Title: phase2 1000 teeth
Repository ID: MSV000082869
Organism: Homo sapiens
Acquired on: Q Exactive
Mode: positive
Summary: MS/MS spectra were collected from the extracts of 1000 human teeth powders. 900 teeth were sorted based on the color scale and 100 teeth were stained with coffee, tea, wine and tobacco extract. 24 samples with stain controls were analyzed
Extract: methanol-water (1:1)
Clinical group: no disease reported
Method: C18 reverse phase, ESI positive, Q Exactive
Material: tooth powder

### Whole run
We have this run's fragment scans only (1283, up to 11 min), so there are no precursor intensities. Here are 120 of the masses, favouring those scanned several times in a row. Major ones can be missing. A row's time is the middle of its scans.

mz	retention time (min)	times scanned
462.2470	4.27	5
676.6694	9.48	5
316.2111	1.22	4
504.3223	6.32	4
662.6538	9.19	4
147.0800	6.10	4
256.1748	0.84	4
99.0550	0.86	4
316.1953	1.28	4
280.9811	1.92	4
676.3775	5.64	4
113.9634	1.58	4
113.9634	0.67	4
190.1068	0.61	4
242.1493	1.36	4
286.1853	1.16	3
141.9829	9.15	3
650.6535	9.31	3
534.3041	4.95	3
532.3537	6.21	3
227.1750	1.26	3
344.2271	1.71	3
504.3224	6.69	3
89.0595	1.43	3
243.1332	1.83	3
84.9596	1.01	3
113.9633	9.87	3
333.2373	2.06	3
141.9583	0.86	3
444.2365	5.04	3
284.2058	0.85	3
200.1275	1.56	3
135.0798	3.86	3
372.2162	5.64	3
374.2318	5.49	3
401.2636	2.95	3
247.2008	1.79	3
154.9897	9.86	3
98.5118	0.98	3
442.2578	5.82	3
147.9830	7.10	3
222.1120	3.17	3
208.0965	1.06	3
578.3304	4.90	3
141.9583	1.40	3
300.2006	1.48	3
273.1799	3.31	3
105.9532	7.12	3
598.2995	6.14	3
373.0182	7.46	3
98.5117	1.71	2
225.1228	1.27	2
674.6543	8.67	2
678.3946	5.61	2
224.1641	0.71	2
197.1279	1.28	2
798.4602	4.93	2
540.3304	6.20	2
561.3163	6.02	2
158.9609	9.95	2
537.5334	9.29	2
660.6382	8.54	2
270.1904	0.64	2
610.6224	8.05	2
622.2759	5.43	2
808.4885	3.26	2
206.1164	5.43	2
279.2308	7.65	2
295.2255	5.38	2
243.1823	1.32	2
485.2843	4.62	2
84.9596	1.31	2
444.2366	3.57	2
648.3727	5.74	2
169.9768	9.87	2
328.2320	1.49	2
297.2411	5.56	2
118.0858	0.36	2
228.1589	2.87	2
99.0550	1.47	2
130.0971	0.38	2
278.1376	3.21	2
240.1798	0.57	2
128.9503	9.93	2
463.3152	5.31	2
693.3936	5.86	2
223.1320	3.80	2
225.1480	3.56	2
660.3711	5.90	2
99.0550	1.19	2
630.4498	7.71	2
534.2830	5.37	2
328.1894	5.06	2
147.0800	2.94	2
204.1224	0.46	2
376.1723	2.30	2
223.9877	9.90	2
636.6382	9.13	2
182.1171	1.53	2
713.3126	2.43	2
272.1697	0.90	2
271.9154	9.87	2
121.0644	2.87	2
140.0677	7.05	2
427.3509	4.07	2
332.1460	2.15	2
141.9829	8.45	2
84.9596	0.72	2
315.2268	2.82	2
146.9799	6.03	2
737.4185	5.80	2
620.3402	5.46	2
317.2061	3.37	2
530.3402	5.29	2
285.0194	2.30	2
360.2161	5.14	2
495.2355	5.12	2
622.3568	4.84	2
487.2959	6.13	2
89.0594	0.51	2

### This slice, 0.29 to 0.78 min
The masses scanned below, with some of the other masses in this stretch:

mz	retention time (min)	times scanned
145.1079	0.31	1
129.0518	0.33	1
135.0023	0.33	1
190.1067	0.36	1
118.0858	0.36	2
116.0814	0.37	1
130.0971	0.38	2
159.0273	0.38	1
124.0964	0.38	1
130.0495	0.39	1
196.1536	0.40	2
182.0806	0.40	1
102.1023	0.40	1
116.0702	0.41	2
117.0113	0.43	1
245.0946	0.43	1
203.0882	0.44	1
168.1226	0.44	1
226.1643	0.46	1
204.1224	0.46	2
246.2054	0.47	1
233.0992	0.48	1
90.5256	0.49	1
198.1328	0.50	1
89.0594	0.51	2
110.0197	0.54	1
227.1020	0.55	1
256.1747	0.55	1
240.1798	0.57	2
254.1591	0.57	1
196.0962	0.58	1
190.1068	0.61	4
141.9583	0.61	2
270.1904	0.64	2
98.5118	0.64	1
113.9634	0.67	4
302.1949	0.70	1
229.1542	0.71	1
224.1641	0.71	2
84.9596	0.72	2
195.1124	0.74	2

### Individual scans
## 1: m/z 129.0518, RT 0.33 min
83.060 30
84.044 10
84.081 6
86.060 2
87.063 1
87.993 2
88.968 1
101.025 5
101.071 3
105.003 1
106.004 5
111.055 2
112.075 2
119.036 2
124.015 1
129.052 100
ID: By mass alone: 84.044 C4H6NO+, 83.060 C4H7N2+. Possible markers: 84.044 (glutamate or glutamine fragment). No confident formula. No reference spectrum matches.

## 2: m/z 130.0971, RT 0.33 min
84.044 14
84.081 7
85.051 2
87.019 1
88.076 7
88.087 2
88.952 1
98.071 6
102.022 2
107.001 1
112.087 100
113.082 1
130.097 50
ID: The ion is C5H12N3O+. Estimated probability 1.00.
Peak assignments:
84.044 C4H6NO+ loss of CH6N2
88.076 C4H10NO+ loss of CH2N2
98.071 C4H8N3+ loss of CH4O
112.087 C5H10N3+ loss of H2O
130.097 C5H12N3O+ precursor
Ranked candidates for C5H11N3O [M+H]+:
4-guanidinobutanal, N=C(N)NCCCC=O (0.25)
2-hydroxypyrrolidine-1-carboximidamide, N=C(N)N1CCCC1O (0.09)
CN1C(N)=NCCC1O (in silico) (0.04)
2-(4,5-dihydro-1H-imidazol-2-ylamino)ethanol, OCCNC1=NCCN1 (0.04)
2-(2-amino-4,5-dihydroimidazol-1-yl)ethanol, NC1=NCCN1CCO (0.04)
not listed (0.54)

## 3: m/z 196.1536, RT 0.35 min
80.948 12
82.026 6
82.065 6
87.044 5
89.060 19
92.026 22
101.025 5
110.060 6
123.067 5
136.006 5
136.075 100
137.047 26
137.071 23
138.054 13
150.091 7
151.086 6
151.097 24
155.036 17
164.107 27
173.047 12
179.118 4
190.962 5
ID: Ion formula probably C8H22NO4+. This ion alone may not settle the call.

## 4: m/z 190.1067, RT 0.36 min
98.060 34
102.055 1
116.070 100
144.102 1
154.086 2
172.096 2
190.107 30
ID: The ion is C8H16NO4+. Estimated probability 1.00.
Peak assignments:
98.060 C5H8NO+ loss of C3H8O3
116.070 C5H10NO2+ loss of C3H6O2
190.107 C8H16NO4+ precursor

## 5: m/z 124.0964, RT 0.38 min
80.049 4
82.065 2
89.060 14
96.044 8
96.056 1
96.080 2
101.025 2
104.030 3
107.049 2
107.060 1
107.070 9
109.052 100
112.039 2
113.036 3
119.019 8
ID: The ion is C4H14NO3+. A better scan would help confirm this.

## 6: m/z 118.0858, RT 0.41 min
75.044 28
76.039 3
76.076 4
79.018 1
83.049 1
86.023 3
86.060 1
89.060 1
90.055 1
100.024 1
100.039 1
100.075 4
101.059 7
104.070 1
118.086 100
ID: The ion is C5H12NO2+. Estimated probability 1.00.
Peak assignments:
75.044 C3H7O2+ loss of C2H5N
76.039 C2H6NO2+ loss of C3H6
76.076 C3H10NO+ loss of C2H2O
86.060 C4H8NO+ loss of CH4O
90.055 C3H8NO2+ loss of C2H4
100.075 C5H10NO+ loss of H2O
101.059 C5H9O2+ loss of NH3
118.086 C5H12NO2+ precursor

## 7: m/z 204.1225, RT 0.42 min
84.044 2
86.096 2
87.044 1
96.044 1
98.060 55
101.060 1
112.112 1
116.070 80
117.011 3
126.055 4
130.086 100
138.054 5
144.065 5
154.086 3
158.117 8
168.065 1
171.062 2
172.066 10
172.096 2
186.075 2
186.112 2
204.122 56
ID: The ion is C9H18NO4+. Estimated probability 1.00.
Peak assignments:
98.060 C5H8NO+ loss of C4H10O3
116.070 C5H10NO2+ loss of C4H8O2
126.055 C6H8NO2+
130.086 C6H12NO2+ loss of C3H6O2
138.054 C7H8NO2+
144.065 C6H10NO3+ loss of C3H8O
158.117 C8H16NO2+ loss of CH2O2
204.122 C9H18NO4+ precursor

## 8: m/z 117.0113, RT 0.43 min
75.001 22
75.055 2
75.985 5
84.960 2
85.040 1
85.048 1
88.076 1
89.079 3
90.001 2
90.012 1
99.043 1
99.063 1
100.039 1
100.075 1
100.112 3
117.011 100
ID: Ion C3H5N2OS+, likely [M+H]+ of C3H4N2OS; structure open. Estimated probability 0.90.
Peak assignments:
75.985 CH2NOS+ loss of C2H3N
85.040 C3H5N2O+ loss of S
90.001 C2H4NOS+ loss of HCN
117.011 C3H5N2OS+ precursor

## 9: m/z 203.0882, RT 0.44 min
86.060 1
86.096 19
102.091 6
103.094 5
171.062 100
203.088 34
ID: Neutral losses: CH4O to 171.062. No confident formula. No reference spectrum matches.

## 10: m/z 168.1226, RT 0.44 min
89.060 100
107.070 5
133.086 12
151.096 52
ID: [M+NH4]+ of C6H14O4, probably Triethylene glycol, OCCOCCOCCO. Estimated probability 0.81. Class: Organooxygen compounds.
Peak assignments:
89.060 C4H9O2+
107.070 C4H11O3+ loss of C2H7NO
133.086 C6H13O3+ loss of H2O + NH3
151.096 C6H15O4+ loss of NH3
Ranked candidates for C6H14O4 [M+NH4]+:
Triethylene glycol, OCCOCCOCCO (0.81)
not listed (0.19)

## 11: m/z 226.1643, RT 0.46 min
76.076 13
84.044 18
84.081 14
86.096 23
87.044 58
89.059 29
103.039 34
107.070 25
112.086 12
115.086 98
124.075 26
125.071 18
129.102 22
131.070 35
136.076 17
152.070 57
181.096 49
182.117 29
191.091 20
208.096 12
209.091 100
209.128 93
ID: By mass alone: 129.102 C6H13N2O+, 125.071 C6H9N2O+, 115.086 C5H11N2O+, 112.086 C5H10N3+, 107.070 C4H11O3+, 84.081 C5H10N+, 76.076 C3H10NO+. No confident formula. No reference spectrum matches.

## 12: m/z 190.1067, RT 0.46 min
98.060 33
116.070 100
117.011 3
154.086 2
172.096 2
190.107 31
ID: The ion is C8H16NO4+. Estimated probability 1.00.
Peak assignments:
98.060 C5H8NO+ loss of C3H8O3
116.070 C5H10NO2+ loss of C3H6O2
190.107 C8H16NO4+ precursor

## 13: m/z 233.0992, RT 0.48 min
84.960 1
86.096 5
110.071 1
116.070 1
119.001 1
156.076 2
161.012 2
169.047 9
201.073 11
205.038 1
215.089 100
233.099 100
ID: Neutral losses: H2O to 215.089, CH4O to 201.073. Candidate ion formulas, none certain: C14H17OS+ 0.35. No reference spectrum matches.

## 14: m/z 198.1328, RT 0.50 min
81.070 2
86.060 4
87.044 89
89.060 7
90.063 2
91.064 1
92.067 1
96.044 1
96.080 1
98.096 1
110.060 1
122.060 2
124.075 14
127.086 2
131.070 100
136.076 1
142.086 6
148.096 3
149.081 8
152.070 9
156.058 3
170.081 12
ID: Ion formula probably C7H20NO5+. This ion alone may not settle the call. Estimated probability 0.78.
Peak assignments:
87.044 C4H7O2+
89.060 C4H9O2+
131.070 C6H11O3+
149.081 C6H13O4+

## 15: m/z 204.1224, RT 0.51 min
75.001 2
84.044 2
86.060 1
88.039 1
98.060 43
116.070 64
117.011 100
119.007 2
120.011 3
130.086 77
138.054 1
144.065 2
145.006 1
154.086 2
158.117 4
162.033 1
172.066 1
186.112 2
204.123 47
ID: The ion is C9H18NO4+. Estimated probability 1.00.
Peak assignments:
98.060 C5H8NO+ loss of C4H10O3
116.070 C5H10NO2+ loss of C4H8O2
130.086 C6H12NO2+ loss of C3H6O2
158.117 C8H16NO2+ loss of CH2O2
204.123 C9H18NO4+ precursor

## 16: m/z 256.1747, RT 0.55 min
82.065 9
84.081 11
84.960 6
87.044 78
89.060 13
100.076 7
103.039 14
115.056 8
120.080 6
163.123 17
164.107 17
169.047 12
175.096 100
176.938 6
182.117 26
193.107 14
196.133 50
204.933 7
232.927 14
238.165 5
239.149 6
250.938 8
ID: [M+NH4]+ of C10H22O6, probably pentaethylene glycol, OCCOCCOCCOCCOCCO. A better scan would help confirm this. Estimated probability 0.82.
Peak assignments:
87.044 C4H7O2+
89.060 C4H9O2+
103.039 C4H7O3+
175.096 C8H15O4+
193.107 C8H17O5+
238.165 C10H24NO5+ loss of H2O
239.149 C10H23O6+ loss of NH3
Ranked candidates for C10H22O6 [M+NH4]+:
pentaethylene glycol, OCCOCCOCCOCCOCCO (0.82)
not listed (0.18)

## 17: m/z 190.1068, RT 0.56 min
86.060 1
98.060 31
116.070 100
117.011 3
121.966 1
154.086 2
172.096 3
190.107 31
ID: The ion is C8H16NO4+. Estimated probability 1.00.
Peak assignments:
98.060 C5H8NO+ loss of C3H8O3
116.070 C5H10NO2+ loss of C3H6O2
190.107 C8H16NO4+ precursor

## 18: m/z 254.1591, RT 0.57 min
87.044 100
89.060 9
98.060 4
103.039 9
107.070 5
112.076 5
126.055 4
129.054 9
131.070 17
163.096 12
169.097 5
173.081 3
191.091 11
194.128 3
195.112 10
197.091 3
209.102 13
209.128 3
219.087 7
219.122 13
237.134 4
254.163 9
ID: Ion C10H24NO6+, likely [M+NH4]+ of C10H20O6; structure open. Estimated probability 0.94.
Peak assignments:
87.044 C4H7O2+
89.060 C4H9O2+ loss of C6H15NO4
103.039 C4H7O3+
107.070 C4H11O3+ loss of C6H13NO3
129.054 C6H9O3+
131.070 C6H11O3+
163.096 C7H15O4+ loss of C3H9NO2
191.091 C8H15O5+
209.102 C8H17O6+ loss of C2H7N
219.122 C10H19O5+ loss of H2O + NH3
237.134 C10H21O6+ loss of NH3

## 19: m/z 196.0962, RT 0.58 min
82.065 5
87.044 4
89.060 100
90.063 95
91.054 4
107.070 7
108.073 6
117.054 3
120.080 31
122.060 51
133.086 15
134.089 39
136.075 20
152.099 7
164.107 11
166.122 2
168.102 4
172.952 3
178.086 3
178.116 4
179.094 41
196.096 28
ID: Ion C10H14NO3+, likely [M+H]+ of C10H13NO3; structure open. Estimated probability 0.81.
Peak assignments:
82.065 C5H8N+ loss of C5H6O3
89.060 C4H9O2+ loss of C6H5NO
107.070 C4H11O3+ loss of C6H3N
120.080 C8H10N+ loss of C2H4O3
122.060 C7H8NO+ loss of C3H6O2
136.075 C8H10NO+ loss of C2H4O2
179.094 C10H13NO2+•
196.096 C10H14NO3+ precursor

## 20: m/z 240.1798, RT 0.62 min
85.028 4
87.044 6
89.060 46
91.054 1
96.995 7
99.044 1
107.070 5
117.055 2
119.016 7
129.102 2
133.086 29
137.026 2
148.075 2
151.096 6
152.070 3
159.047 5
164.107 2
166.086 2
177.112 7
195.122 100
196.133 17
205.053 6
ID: Tentatively 3,6,9,12-Tetraoxatetradecan-1-ol, CCOCCOCCOCCOCCO or a related isomer (C10H22O5, [M+NH4]+). Estimated probability 0.51.
Peak assignments:
87.044 C4H7O2+
89.060 C4H9O2+
107.070 C4H11O3+ loss of C6H15NO2
151.096 C6H15O4+ loss of C4H11NO
177.112 C8H17O4+
195.122 C8H19O5+ loss of C2H7N
Ranked candidates for C10H22O5 [M+NH4]+:
3,6,9,12-Tetraoxatetradecan-1-ol, CCOCCOCCOCCOCCO (0.41)
not listed (0.59)

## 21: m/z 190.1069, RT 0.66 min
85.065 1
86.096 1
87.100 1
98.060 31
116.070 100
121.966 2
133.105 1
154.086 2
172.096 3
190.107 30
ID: The ion is C8H16NO4+. Estimated probability 1.00.
Peak assignments:
98.060 C5H8NO+ loss of C3H8O3
116.070 C5H10NO2+ loss of C3H6O2
190.107 C8H16NO4+ precursor

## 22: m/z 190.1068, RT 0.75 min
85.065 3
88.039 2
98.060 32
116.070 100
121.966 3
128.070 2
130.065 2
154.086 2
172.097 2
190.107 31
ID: The ion is C8H16NO4+. Estimated probability 1.00.
Peak assignments:
98.060 C5H8NO+ loss of C3H8O3
116.070 C5H10NO2+ loss of C3H6O2
190.107 C8H16NO4+ precursor

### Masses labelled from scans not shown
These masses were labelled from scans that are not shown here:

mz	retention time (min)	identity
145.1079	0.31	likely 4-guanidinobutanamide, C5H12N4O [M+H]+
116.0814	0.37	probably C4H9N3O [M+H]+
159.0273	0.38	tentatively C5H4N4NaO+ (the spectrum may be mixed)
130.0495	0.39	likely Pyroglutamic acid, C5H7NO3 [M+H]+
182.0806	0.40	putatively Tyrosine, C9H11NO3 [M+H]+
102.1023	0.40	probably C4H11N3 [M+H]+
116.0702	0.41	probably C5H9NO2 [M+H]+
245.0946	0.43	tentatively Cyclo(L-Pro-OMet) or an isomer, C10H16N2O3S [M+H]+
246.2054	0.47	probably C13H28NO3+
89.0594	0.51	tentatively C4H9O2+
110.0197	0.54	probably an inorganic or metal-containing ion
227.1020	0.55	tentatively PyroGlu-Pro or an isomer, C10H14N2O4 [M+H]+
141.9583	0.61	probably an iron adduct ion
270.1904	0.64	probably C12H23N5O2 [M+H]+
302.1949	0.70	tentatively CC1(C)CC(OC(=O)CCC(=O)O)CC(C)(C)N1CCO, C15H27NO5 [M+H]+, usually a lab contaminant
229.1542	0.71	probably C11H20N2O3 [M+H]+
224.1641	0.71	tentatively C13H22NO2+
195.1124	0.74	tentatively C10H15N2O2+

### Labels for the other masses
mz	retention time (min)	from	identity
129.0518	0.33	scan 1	unknown
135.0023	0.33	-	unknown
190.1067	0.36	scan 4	C8H16NO4+
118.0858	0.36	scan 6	C5H12NO2+
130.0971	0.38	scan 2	C5H12N3O+
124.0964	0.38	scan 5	probably C4H14NO3+
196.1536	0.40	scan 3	tentatively C8H22NO4+
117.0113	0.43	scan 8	probably C3H4N2OS [M+H]+
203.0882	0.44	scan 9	unknown
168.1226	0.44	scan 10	likely Triethylene glycol, C6H14O4 [M+NH4]+, usually a lab contaminant
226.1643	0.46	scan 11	unknown
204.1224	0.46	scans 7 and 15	C9H18NO4+
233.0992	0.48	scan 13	unknown
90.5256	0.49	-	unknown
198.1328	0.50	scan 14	tentatively C7H20NO5+
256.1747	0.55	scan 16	likely pentaethylene glycol, C10H22O6 [M+NH4]+, usually a lab contaminant
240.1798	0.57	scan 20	tentatively 3,6,9,12-Tetraoxatetradecan-1-ol or an isomer, C10H22O5 [M+NH4]+, usually a lab contaminant
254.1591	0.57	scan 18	probably C10H20O6 [M+NH4]+
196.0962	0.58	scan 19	probably C10H13NO3 [M+H]+
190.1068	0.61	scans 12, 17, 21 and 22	C8H16NO4+
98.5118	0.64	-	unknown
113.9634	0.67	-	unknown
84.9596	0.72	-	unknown